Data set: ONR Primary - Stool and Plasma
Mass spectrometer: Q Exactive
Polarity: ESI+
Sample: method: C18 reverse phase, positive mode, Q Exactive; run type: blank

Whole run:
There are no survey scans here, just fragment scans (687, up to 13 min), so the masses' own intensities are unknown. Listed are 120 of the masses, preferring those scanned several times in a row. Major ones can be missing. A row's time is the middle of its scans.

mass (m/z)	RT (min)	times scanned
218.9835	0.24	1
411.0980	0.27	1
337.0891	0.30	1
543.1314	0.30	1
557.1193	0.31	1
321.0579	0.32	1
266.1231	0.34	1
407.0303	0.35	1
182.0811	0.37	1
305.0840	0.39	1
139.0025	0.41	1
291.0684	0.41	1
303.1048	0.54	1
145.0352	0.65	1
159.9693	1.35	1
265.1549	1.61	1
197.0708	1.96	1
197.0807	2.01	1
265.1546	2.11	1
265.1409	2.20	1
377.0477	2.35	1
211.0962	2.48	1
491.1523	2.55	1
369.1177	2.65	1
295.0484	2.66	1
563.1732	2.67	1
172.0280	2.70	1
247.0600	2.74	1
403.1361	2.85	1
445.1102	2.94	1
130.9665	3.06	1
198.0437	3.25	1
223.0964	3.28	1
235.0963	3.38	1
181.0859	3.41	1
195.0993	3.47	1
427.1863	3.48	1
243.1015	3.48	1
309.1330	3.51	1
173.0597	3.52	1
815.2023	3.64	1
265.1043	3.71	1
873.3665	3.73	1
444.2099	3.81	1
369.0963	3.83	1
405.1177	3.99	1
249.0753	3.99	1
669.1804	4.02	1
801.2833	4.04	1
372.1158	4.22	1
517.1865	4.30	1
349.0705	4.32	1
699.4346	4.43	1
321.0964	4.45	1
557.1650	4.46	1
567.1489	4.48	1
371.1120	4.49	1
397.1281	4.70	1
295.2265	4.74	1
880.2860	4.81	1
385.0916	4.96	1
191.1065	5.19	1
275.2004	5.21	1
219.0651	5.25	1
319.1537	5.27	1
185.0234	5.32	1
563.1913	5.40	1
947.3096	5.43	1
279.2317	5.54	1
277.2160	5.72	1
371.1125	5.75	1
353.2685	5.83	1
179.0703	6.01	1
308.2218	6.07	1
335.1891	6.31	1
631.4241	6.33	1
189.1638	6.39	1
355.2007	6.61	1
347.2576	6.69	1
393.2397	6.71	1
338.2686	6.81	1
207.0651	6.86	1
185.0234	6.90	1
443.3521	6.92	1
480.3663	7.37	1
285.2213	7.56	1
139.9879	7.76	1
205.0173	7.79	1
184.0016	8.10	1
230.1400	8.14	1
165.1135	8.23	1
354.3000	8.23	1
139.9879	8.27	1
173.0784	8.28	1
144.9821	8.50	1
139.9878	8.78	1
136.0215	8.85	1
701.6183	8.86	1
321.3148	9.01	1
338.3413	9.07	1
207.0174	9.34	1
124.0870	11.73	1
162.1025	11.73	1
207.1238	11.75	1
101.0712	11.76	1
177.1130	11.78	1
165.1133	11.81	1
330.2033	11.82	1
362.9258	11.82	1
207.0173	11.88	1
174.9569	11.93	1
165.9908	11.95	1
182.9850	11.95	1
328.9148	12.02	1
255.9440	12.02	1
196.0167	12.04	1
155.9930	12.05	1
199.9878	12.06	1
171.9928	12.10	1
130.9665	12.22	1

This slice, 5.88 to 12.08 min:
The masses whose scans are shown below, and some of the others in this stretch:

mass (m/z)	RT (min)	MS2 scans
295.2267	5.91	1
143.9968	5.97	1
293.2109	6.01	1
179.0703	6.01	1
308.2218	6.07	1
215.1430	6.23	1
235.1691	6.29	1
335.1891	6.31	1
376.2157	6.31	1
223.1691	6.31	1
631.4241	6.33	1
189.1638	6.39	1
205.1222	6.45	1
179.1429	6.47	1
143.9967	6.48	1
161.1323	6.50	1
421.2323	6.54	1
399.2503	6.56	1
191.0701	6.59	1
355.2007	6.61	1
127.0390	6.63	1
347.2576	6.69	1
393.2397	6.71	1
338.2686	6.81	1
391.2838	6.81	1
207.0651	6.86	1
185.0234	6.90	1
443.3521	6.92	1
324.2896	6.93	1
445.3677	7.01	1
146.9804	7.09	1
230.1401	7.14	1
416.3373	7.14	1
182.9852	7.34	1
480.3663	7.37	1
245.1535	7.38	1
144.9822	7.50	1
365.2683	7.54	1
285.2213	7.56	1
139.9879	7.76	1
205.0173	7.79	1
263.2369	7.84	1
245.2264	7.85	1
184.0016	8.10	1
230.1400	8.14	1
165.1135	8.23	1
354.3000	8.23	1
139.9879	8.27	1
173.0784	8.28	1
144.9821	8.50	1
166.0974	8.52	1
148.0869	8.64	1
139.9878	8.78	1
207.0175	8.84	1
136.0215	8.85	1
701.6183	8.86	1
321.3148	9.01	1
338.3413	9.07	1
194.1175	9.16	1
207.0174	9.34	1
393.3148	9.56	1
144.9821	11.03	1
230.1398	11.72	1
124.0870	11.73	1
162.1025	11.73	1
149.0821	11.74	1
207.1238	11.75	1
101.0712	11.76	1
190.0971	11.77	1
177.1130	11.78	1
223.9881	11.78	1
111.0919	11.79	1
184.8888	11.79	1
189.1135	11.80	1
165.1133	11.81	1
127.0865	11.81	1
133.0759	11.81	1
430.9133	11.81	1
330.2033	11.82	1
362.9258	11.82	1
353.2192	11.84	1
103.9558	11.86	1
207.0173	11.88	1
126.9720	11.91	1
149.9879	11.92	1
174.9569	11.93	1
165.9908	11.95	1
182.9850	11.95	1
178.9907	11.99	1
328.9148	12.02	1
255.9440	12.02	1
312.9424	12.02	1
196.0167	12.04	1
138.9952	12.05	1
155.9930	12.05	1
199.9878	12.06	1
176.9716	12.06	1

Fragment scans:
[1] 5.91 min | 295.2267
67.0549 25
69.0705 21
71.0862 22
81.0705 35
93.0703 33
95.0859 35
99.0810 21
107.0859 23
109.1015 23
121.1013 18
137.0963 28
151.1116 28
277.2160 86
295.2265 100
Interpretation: The ion is C18H31O3+.
Peaks:
67.0549 C5H7+
69.0705 C5H9+
71.0862 C5H11+
81.0705 C6H9+
93.0703 C7H9+
95.0859 C7H11+
99.0810 C6H11O+
107.0859 C8H11+
109.1015 C8H13+
121.1013 C9H13+
137.0963 C9H13O+
151.1116 C10H15O+
277.2160 C18H29O2+ loss of H2O
295.2265 C18H31O3+ precursor

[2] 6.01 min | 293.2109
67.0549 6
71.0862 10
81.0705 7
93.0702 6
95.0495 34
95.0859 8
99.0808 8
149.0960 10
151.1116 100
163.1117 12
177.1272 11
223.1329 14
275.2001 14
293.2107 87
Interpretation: The ion is C18H29O3+.
Peaks:
67.0549 C5H7+
71.0862 C5H11+
81.0705 C6H9+
93.0702 C7H9+
95.0495 C6H7O+
95.0859 C7H11+
99.0808 C6H11O+
149.0960 C10H13O+
151.1116 C10H15O+
163.1117 C11H15O+
177.1272 C12H17O+
223.1329 C13H19O3+ loss of C5H10
275.2001 C18H27O2+ loss of H2O
293.2107 C18H29O3+ precursor

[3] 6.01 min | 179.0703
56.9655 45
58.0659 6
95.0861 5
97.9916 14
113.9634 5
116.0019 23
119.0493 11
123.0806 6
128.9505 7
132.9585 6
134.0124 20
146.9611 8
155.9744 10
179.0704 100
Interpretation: The ion is C10H11O3+. A better scan would help confirm this.

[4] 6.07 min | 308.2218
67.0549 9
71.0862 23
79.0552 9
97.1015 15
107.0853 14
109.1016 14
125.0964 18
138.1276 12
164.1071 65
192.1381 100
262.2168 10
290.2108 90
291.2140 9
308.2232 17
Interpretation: C18H30NO3+; most likely C18H29NO3 as [M+H]+. No structure assigned.
Peaks:
67.0549 C5H7+
71.0862 C5H11+
79.0552 C6H7+
97.1015 C7H13+
107.0853 C8H11+
109.1016 C8H13+
125.0964 C8H13O+
138.1276 C9H16N+
164.1071 C10H14NO+
192.1381 C12H18NO+
262.2168 C17H28NO+ loss of CH2O2
290.2108 C18H28NO2+ loss of H2O
308.2232 C18H30NO3+ precursor

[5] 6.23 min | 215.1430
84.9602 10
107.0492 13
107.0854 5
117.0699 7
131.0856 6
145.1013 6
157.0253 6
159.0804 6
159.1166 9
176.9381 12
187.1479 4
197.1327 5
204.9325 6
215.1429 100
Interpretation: Tentatively C=C1C(=O)OC2CC3(C)CCCC(=C)C3CC12 (C15H20O2, [M+H-H2O]+).
Candidates for C15H20O2 [M+H-H2O]+, with the chance of each:
68% C=C1C(=O)OC2CC3(C)CCCC(=C)C3CC12
32% other
Peaks:
107.0492 C7H7O+
107.0854 C8H11+
117.0699 C9H9+ loss of C6H10O
131.0856 C10H11+ loss of C5H8O
145.1013 C11H13+ loss of C4H6O
159.0804 C11H11O+ loss of C4H8
159.1166 C12H15+ loss of C3H4O
187.1479 C14H19+ loss of CO
197.1327 C15H17+ loss of H2O
215.1429 C15H19O+ precursor

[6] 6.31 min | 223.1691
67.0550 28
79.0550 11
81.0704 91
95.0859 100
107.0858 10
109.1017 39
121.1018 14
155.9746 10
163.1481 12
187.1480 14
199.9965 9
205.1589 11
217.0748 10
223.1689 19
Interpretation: The ion is C14H23O2+.
Peaks:
67.0550 C5H7+
79.0550 C6H7+
81.0704 C6H9+
95.0859 C7H11+
107.0858 C8H11+
109.1017 C8H13+
121.1018 C9H13+
163.1481 C12H19+ loss of C2H4O2
187.1480 C14H19+ loss of 2 H2O
205.1589 C14H21O+ loss of H2O
223.1689 C14H23O2+ precursor

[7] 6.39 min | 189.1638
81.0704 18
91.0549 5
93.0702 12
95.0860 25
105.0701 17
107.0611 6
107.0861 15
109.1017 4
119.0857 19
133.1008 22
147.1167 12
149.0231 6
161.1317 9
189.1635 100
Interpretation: The ion is C14H21+.
Peaks:
81.0704 C6H9+
91.0549 C7H7+ loss of C7H14
93.0702 C7H9+ loss of C7H12
95.0860 C7H11+ loss of C7H10
105.0701 C8H9+ loss of C6H12
107.0861 C8H11+ loss of C6H10
109.1017 C8H13+ loss of C6H8
119.0857 C9H11+ loss of C5H10
133.1008 C10H13+ loss of C4H8
147.1167 C11H15+ loss of C3H6
161.1317 C12H17+ loss of C2H4
189.1635 C14H21+ precursor

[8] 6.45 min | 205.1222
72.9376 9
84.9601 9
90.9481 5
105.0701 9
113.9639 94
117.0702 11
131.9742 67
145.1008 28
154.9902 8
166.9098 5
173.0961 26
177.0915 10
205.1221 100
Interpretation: Likely inorganic or metal-containing ion.

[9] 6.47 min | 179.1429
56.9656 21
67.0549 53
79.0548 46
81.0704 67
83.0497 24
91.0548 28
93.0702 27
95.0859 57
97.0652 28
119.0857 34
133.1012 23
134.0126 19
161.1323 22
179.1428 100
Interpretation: The ion is C12H19O+.
Peaks:
67.0549 C5H7+
79.0548 C6H7+
81.0704 C6H9+ loss of C6H10O
83.0497 C5H7O+ loss of C7H12
91.0548 C7H7+ loss of C5H12O
93.0702 C7H9+ loss of C5H10O
95.0859 C7H11+ loss of C5H8O
97.0652 C6H9O+ loss of C6H10
119.0857 C9H11+ loss of C3H8O
133.1012 C10H13+ loss of C2H6O
161.1323 C12H17+ loss of H2O
179.1428 C12H19O+ precursor

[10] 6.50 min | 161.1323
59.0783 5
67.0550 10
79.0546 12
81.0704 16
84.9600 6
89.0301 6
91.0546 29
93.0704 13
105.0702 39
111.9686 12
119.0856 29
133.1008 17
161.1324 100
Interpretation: The ion is C12H17+.
Candidates for C12H18O [M+H-H2O]+, with the chance of each:
11% CC1(C)C2CC=C(C3(O)CC3)C1C2
8% 2-ethenyl-6-ethylidenebicyclo[2.2.2]octan-2-ol, C=CC1(O)CC2CCC1C(=CC)C2
81% other
Peaks:
67.0550 C5H7+ loss of C7H10
79.0546 C6H7+ loss of C6H10
81.0704 C6H9+ loss of C6H8
91.0546 C7H7+ loss of C5H10
93.0704 C7H9+ loss of C5H8
105.0702 C8H9+ loss of C4H8
119.0856 C9H11+ loss of C3H6
133.1008 C10H13+ loss of C2H4
161.1324 C12H17+ precursor

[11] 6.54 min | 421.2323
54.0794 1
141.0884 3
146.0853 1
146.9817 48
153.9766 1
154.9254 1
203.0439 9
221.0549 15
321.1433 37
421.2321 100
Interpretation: C18H39NaO7P+; most likely C18H39O7P as [M+Na]+. No structure assigned. Class: Organic phosphoric acids and derivatives.
Candidates for C18H39O7P [M+Na]+, with the chance of each:
17% Tri(butoxyethyl)phosphate, CCCCOCCOP(=O)(OCCOCCCC)OCCOCCCC
83% other
Peaks:
141.0884 C6H14NaO2+
146.9817 C2H5NaO4P+
203.0439 C6H13NaO4P+
221.0549 C6H15NaO5P+
321.1433 C12H27NaO6P+
421.2321 C18H39NaO7P+ precursor

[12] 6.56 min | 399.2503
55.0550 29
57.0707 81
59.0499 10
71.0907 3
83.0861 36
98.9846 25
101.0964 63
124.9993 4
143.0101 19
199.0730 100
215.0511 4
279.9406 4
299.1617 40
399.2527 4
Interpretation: Appears at about the same time as scan 11, and together they fit one molecule, C18H39O7P, as [M+Na]+ there and [M+H]+ here. Best structure, with high confidence: Tri(butoxyethyl)phosphate, CCCCOCCOP(=O)(OCCOCCCC)OCCOCCCC (C18H39O7P, [M+H]+).
Candidates for C18H39O7P [M+H]+, with the chance of each:
97% Tri(butoxyethyl)phosphate, CCCCOCCOP(=O)(OCCOCCCC)OCCOCCCC
3% other
Peaks:
55.0550 C4H7+
57.0707 C4H9+ from *CCCC
59.0499 C3H7O+
83.0861 C6H11+
98.9846 H4O4P+
101.0964 C6H13O+ from *CCOCCCC
143.0101 C2H8O5P+
199.0730 C6H16O5P+
299.1617 C12H28O6P+ from *OP(=O)(OCCOCCCC)OCCOCCCC
399.2527 C18H40O7P+ precursor

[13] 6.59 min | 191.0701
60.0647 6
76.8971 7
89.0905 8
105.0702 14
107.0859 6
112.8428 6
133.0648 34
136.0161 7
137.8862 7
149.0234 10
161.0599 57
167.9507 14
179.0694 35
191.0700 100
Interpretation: C11H11O3+; most likely C11H10O3 as [M+H]+. No structure assigned.
Candidates for C11H10O3 [M+H]+, with the chance of each:
29% 8-methyl-6H-[1,3]dioxolo[4,5-g]chromene, CC1=CCOc2cc3c(cc21)OCO3
16% 6-methyl-8H-[1,3]dioxolo[4,5-h]chromene, CC1=CCOc2c1ccc1c2OCO1
4% c1c2c(cc3c1OCO3)CC1OC1C2
51% other
Peaks:
105.0702 C8H9+ loss of C3H2O3
107.0859 C8H11+ loss of C3O3
133.0648 C9H9O+ loss of C2H2O2
136.0161 C7H4O3+•
149.0234 C8H5O3+ loss of C3H6
161.0599 C10H9O2+ loss of CH2O
191.0700 C11H11O3+ precursor

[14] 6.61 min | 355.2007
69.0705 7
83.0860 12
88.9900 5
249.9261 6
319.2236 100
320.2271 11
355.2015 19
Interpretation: Mass differences fit HCl to 319.2236. Low-mass fragments fit 83.0860 C6H11+. No formula scored well. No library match.

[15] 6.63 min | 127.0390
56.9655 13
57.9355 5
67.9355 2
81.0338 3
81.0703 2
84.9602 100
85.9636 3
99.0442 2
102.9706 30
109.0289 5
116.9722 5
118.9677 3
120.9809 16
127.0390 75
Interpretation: Best ion formula, uncertain: C6H7O3+. Some main peaks are unassigned, so the spectrum may be mixed.

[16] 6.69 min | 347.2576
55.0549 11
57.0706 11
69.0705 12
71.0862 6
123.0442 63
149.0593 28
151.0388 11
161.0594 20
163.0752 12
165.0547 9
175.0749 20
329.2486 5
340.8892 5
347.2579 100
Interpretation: Tentatively 2,4-dihydroxy-6-pentadecylbenzoic acid, CCCCCCCCCCCCCCCc1cc(O)cc(O)c1C(=O)O or a related isomer (C22H36O4, [M+H-H2O]+).
Peaks:
55.0549 C4H7+
57.0706 C4H9+
69.0705 C5H9+
71.0862 C5H11+
123.0442 C7H7O2+
149.0593 C9H9O2+
151.0388 C8H7O3+
161.0594 C10H9O2+
163.0752 C10H11O2+
165.0547 C9H9O3+
175.0749 C11H11O2+
329.2486 C22H33O2+ loss of H2O
347.2579 C22H35O3+ precursor

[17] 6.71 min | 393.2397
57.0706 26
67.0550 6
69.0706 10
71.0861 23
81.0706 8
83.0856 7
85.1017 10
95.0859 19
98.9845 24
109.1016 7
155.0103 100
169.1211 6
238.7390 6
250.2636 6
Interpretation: The ion is C19H38O6P+.
Peaks:
57.0706 C4H9+
67.0550 C5H7+
69.0706 C5H9+
71.0861 C5H11+
81.0706 C6H9+
83.0856 C6H11+
85.1017 C6H13+
95.0859 C7H11+
98.9845 H4O4P+
109.1016 C8H13+
155.0103 C3H8O5P+

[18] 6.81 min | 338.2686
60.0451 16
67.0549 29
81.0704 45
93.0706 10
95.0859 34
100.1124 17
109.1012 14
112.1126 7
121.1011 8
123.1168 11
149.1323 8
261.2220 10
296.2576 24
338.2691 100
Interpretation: The ion is C20H36NO3+.
Peaks:
60.0451 C2H6NO+
67.0549 C5H7+
81.0704 C6H9+
93.0706 C7H9+
95.0859 C7H11+
100.1124 C6H14N+
109.1012 C8H13+
112.1126 C7H14N+
121.1011 C9H13+
123.1168 C9H15+
149.1323 C11H17+
261.2220 C18H29O+ loss of C2H7NO2
338.2691 C20H36NO3+ precursor

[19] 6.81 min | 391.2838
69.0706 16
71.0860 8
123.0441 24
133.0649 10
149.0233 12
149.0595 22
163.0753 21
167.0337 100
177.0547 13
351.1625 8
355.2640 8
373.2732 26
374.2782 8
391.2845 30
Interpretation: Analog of Ginkgolic acid ii (CCCCCCC=CCCCCCCCCCc1cccc(O)c1C(=O)O); mass difference +15.9949, +O. So [M+H]+ of C24H38O4. Treat the relationship as a lead only.
Peaks:
69.0706 C5H9+
71.0860 C5H11+
123.0441 C7H7O2+
133.0649 C9H9O+
149.0233 C8H5O3+
149.0595 C9H9O2+
163.0753 C10H11O2+
167.0337 C8H7O4+
177.0547 C10H9O3+
355.2640 C24H35O2+ loss of 2 H2O
373.2732 C24H37O3+ loss of H2O
391.2845 C24H39O4+ precursor

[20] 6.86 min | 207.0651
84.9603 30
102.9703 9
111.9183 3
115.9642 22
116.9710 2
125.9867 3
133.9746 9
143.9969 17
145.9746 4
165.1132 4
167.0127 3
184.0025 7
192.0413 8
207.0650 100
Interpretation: Best ion formula, uncertain: C11H11O4+. The call may need more than this one scan.

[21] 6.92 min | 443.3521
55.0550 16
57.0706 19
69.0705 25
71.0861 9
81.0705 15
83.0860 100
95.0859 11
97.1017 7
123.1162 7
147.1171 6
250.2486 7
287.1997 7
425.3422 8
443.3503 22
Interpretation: The ion is C29H47O3+.
Peaks:
55.0550 C4H7+
57.0706 C4H9+
69.0705 C5H9+
71.0861 C5H11+
81.0705 C6H9+
83.0860 C6H11+
95.0859 C7H11+
97.1017 C7H13+
123.1162 C9H15+
147.1171 C11H15+
425.3422 C29H45O2+ loss of H2O
443.3503 C29H47O3+ precursor

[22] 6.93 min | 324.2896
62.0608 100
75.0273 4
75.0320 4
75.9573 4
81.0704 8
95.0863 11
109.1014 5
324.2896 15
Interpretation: Lipid: NAE 18:2 (C20H37NO2, [M+H]+).
Peaks:
62.0608 C2H8NO+
81.0704 C6H9+
95.0863 C7H11+
109.1014 C8H13+
324.2896 C20H38NO2+ precursor

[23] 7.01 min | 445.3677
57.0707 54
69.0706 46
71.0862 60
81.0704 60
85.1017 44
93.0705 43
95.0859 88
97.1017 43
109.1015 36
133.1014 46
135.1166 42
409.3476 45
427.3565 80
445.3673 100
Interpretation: C29H49O3+; most likely C29H48O3 as [M+H]+. No structure assigned.
Peaks:
57.0707 C4H9+
69.0706 C5H9+
71.0862 C5H11+
81.0704 C6H9+
85.1017 C6H13+
93.0705 C7H9+
95.0859 C7H11+
97.1017 C7H13+
109.1015 C8H13+
133.1014 C10H13+
135.1166 C10H15+
409.3476 C29H45O+ loss of 2 H2O
427.3565 C29H47O2+ loss of H2O
445.3673 C29H49O3+ precursor

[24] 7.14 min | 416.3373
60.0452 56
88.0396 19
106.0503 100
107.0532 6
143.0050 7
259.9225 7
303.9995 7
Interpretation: C23H46NO5+; most likely C23H45NO5 as [M+H]+. No structure assigned.
Candidates for C23H45NO5 [M+H]+, with the chance of each:
19% CCCCCCCCCCCCCCCCCCC(O)C(=O)NC(CO)C(=O)O (in silico)
5% CCCCCCCCCCCCCCCCCC(O)CC(=O)NC(CO)C(=O)O (in silico)
76% other
Peaks:
60.0452 C2H6NO+
88.0396 C3H6NO2+
106.0503 C3H8NO3+

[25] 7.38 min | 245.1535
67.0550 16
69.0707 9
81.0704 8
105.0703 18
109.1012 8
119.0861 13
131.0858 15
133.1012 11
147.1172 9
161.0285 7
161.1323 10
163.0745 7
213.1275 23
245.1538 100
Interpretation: The ion is C16H21O2+.
Peaks:
67.0550 C5H7+
69.0707 C5H9+
81.0704 C6H9+
105.0703 C8H9+
109.1012 C8H13+
119.0861 C9H11+
131.0858 C10H11+
133.1012 C10H13+
147.1172 C11H15+ loss of C5H6O2
161.1323 C12H17+ loss of C4H4O2
213.1275 C15H17O+ loss of CH4O
245.1538 C16H21O2+ precursor

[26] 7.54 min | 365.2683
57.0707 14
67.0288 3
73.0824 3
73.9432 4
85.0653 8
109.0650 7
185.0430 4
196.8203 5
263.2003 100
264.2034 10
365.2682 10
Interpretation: The ion is C22H37O4+.
Peaks:
57.0707 C4H9+
85.0653 C5H9O+
109.0650 C7H9O+
263.2003 C17H27O2+
365.2682 C22H37O4+ precursor

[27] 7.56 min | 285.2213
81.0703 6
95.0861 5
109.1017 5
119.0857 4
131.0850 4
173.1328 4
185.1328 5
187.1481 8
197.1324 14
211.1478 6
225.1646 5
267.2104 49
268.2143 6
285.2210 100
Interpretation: The ion is C20H29O+.
Peaks:
81.0703 C6H9+
95.0861 C7H11+
109.1017 C8H13+
119.0857 C9H11+
131.0850 C10H11+
173.1328 C13H17+
185.1328 C14H17+
187.1481 C14H19+ loss of C6H10O
197.1324 C15H17+ loss of C5H12O
211.1478 C16H19+ loss of C4H10O
225.1646 C17H21+ loss of C3H8O
267.2104 C20H27+ loss of H2O
285.2210 C20H29O+ precursor

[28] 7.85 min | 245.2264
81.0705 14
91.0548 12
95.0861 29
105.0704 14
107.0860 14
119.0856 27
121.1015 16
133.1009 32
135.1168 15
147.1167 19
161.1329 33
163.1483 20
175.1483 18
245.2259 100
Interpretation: The ion is C18H29+.
Peaks:
81.0705 C6H9+
91.0548 C7H7+
95.0861 C7H11+
105.0704 C8H9+
107.0860 C8H11+
119.0856 C9H11+
121.1015 C9H13+
133.1009 C10H13+
135.1168 C10H15+
147.1167 C11H15+ loss of C7H14
161.1329 C12H17+ loss of C6H12
163.1483 C12H19+ loss of C6H10
175.1483 C13H19+ loss of C5H10
245.2259 C18H29+ precursor

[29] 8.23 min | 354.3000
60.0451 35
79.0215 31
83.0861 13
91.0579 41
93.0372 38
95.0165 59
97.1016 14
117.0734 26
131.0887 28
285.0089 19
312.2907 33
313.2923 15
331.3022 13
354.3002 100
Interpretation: The ion is C21H40NO3+. A better scan would help confirm this. Some main peaks are unassigned, so the spectrum may be mixed.

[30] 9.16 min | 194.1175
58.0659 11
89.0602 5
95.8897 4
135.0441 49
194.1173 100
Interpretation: C11H16NO2+; most likely C11H15NO2 as [M+H]+. No structure assigned.
Candidates for C11H15NO2 [M+H]+, with the chance of each:
12% 1,3-Benzodioxolylbutanamine, CCC(N)Cc1ccc2c(c1)OCO2
88% other
Peaks:
58.0659 C3H8N+
135.0441 C8H7O2+ loss of C3H9N
194.1173 C11H16NO2+ precursor

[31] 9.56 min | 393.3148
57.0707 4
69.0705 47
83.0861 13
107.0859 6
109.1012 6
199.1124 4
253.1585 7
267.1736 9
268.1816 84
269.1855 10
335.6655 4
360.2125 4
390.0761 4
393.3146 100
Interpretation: C28H41O+; most likely C28H40O as [M+H]+. No structure assigned. Class: Steroids and steroid derivatives.
Candidates for C28H40O [M+H]+, with the chance of each:
10% CC(C)C(C)C=CC(C)C1CC=C2C3=C(CCC21C)C1(C)CCC(=O)C=C1CC3 (in silico)
90% other
Peaks:
57.0707 C4H9+
69.0705 C5H9+
83.0861 C6H11+
107.0859 C8H11+
109.1012 C8H13+
199.1124 C14H15O+
253.1585 C18H21O+
268.1816 C19H24O+•
393.3146 C28H41O+ precursor

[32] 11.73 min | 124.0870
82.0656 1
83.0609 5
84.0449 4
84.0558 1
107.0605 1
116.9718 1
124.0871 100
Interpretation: The ion is C6H10N3+. Class: Diazines.
Peaks:
82.0656 C5H8N+ loss of CH2N2
83.0609 C4H7N2+ loss of C2H3N
84.0558 C3H6N3+ loss of C3H4
107.0605 C6H7N2+ loss of NH3
124.0871 C6H10N3+ precursor

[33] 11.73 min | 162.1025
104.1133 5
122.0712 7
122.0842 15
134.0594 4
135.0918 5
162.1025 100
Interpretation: The ion is C9H12N3+. May be an in-source fragment.
Peaks:
122.0712 C6H8N3+ loss of C3H4
122.0842 C7H10N2+•
135.0918 C8H11N2+ loss of HCN
162.1025 C9H12N3+ precursor

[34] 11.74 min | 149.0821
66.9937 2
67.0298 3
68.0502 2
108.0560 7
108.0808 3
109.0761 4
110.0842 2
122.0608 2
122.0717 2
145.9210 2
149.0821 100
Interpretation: The ion is C7H9N4+.
Peaks:
67.0298 C3H3N2+ loss of C4H6N2
68.0502 C4H6N+ loss of C3H3N3
108.0560 C5H6N3+ loss of C2H3N
109.0761 C6H9N2+ loss of CN2
122.0717 C6H8N3+ loss of HCN
149.0821 C7H9N4+ precursor

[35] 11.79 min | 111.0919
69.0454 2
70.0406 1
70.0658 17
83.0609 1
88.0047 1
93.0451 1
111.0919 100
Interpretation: The ion is C6H11N2+.
Peaks:
69.0454 C3H5N2+ loss of C3H6
70.0658 C4H8N+ loss of C2H3N
83.0609 C4H7N2+ loss of C2H4
111.0919 C6H11N2+ precursor

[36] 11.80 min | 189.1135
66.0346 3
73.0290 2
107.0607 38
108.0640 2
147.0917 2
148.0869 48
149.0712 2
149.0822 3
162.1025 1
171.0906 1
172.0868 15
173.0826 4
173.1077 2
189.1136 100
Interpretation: The ion is C10H13N4+.
Peaks:
66.0346 C4H4N+
107.0607 C6H7N2+ loss of C4H6N2
147.0917 C9H11N2+ loss of CH2N2
148.0869 C8H10N3+ loss of C2H3N
149.0822 C7H9N4+ loss of C3H4
172.0868 C10H10N3+ loss of NH3
173.0826 C9H9N4+ loss of CH4
189.1136 C10H13N4+ precursor

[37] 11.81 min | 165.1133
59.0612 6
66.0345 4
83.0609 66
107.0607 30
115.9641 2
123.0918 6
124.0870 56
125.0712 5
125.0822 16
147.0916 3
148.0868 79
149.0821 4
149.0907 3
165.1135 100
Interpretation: The ion is C8H13N4+.
Peaks:
59.0612 C2H7N2+
66.0345 C4H4N+ loss of C4H9N3
83.0609 C4H7N2+ loss of C4H6N2
107.0607 C6H7N2+ loss of C2H6N2
123.0918 C7H11N2+ loss of CH2N2
124.0870 C6H10N3+ loss of C2H3N
125.0822 C5H9N4+ loss of C3H4
148.0868 C8H10N3+ loss of NH3
149.0821 C7H9N4+ loss of CH4
165.1135 C8H13N4+ precursor

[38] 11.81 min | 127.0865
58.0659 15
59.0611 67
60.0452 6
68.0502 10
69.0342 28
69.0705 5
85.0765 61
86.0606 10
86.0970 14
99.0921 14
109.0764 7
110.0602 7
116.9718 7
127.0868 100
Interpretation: C6H11N2O+; most likely C6H10N2O as [M+H]+. No structure assigned.
Candidates for C6H10N2O [M+H]+, with the chance of each:
45% 2,4-dimethyl-4,5-dihydro-1H-pyrimidin-6-one, CC1=NC(C)CC(=O)N1
6% 2-methyl-1,4,5,6-tetrahydro-1,3-diazepin-7-one, CC1=NCCCC(=O)N1
49% other
Peaks:
58.0659 C3H8N+ loss of C3H3NO
59.0611 C2H7N2+ loss of C4H4O
60.0452 C2H6NO+ loss of C4H5N
68.0502 C4H6N+ loss of C2H5NO
69.0342 C4H5O+ loss of C2H6N2
69.0705 C5H9+ loss of CH2N2O
85.0765 C4H9N2+ loss of C2H2O
86.0606 C4H8NO+ loss of C2H3N
99.0921 C5H11N2+ loss of CO
109.0764 C6H9N2+ loss of H2O
110.0602 C6H8NO+ loss of NH3
127.0868 C6H11N2O+ precursor

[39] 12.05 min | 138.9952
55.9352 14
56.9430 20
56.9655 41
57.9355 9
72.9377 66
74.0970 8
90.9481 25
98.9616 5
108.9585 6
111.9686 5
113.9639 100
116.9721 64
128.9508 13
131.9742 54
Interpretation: Likely inorganic or metal-containing ion.

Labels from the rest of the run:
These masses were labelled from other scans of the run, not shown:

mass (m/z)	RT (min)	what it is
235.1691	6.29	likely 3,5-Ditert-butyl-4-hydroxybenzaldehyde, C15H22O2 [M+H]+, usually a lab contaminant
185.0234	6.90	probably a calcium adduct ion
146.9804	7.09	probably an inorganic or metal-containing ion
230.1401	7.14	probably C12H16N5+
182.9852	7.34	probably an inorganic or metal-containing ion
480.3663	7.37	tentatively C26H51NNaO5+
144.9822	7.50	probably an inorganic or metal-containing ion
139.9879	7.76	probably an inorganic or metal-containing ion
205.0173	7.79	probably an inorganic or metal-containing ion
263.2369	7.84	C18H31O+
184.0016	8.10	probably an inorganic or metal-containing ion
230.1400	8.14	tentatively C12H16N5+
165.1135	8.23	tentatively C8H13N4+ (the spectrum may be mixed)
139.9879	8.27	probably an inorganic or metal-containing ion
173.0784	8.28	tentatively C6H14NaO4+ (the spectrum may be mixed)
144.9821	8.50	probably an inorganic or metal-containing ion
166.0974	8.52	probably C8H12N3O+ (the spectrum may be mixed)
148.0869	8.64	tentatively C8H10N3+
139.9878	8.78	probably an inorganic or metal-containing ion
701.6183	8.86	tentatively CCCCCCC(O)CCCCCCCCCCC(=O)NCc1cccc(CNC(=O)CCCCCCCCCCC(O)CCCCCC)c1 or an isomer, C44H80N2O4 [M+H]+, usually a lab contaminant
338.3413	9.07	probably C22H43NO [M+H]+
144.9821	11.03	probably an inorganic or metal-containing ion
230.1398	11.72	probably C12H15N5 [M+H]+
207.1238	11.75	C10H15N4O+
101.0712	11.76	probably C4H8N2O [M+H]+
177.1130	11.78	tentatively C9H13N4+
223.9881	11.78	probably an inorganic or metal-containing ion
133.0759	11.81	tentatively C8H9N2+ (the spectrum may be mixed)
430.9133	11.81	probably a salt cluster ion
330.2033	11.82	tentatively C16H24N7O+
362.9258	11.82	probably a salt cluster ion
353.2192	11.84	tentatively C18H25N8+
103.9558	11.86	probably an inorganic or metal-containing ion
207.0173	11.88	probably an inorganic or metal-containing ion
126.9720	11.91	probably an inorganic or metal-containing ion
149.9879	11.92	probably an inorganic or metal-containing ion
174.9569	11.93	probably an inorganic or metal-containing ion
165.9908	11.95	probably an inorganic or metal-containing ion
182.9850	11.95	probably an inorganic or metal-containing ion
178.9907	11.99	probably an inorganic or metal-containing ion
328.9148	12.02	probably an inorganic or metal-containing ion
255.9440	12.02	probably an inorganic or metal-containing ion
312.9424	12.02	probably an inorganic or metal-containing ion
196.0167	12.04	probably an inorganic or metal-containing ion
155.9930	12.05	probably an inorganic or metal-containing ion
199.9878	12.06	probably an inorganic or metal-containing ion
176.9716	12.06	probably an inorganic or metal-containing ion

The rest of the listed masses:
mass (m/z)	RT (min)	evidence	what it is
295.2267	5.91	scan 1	C18H31O3+
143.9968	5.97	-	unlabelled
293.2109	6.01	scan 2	C18H29O3+
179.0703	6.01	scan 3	probably C10H11O3+
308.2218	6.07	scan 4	probably C18H29NO3 [M+H]+
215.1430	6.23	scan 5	tentatively C=C1C(=O)OC2CC3(C)CCCC(=C)C3CC12, C15H20O2 [M+H-H2O]+
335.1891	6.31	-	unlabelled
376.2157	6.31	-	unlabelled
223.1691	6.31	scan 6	C14H23O2+
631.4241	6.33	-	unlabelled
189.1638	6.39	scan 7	C14H21+
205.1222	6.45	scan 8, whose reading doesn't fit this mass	unlabelled
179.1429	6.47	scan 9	C12H19O+
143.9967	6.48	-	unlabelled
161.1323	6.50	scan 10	C12H17+
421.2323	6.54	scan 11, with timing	probably [M+Na]+ of the molecule that gives 399.2503 (Tri(butoxyethyl)phosphate), usually a lab contaminant
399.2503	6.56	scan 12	Tri(butoxyethyl)phosphate, C18H39O7P [M+H]+, usually a lab contaminant
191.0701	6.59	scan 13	probably C11H10O3 [M+H]+
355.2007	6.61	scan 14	unlabelled
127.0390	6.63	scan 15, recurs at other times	tentatively C6H7O3+ (the spectrum may be mixed) (perhaps background, or a peak's tail)
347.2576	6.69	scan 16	tentatively 2,4-dihydroxy-6-pentadecylbenzoic acid or an isomer, C22H36O4 [M+H-H2O]+
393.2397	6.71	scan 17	C19H38O6P+
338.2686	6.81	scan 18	C20H36NO3+
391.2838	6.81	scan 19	probably C24H38O4 [M+H]+
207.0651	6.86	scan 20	tentatively C11H11O4+
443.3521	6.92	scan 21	C29H47O3+
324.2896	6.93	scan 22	NAE 18:2, C20H37NO2 [M+H]+
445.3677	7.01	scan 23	probably C29H48O3 [M+H]+
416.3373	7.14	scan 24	probably C23H45NO5 [M+H]+
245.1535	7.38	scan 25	C16H21O2+
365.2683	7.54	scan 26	C22H37O4+
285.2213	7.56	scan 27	C20H29O+
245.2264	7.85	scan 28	C18H29+
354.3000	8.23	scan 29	probably C21H40NO3+ (the spectrum may be mixed)
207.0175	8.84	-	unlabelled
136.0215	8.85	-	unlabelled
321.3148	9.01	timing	probably [M+H-NH3]+ of the molecule that gives 338.3413 (C22H43NO)
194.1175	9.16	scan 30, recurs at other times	probably C11H15NO2 [M+H]+ (perhaps background, or a peak's tail)
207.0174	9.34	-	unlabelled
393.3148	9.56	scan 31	probably C28H40O [M+H]+
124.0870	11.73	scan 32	C6H10N3+
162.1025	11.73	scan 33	C9H12N3+
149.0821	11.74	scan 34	C7H9N4+
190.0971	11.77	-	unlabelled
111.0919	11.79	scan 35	C6H11N2+
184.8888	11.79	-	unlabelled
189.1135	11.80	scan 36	C10H13N4+
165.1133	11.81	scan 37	C8H13N4+
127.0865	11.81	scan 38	probably C6H10N2O [M+H]+
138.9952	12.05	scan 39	probably an inorganic or metal-containing ion

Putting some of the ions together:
- At 6.56 min, 2 masses probably come from one molecule, Tri(butoxyethyl)phosphate (C18H39O7P), usually a lab contaminant: 399.2503 [M+H]+ and 421.2323 [M+Na]+.
- At 9.07 min, 2 masses probably come from one molecule, C22H43NO: 338.3413 [M+H]+ and 321.3148 [M+H-NH3]+.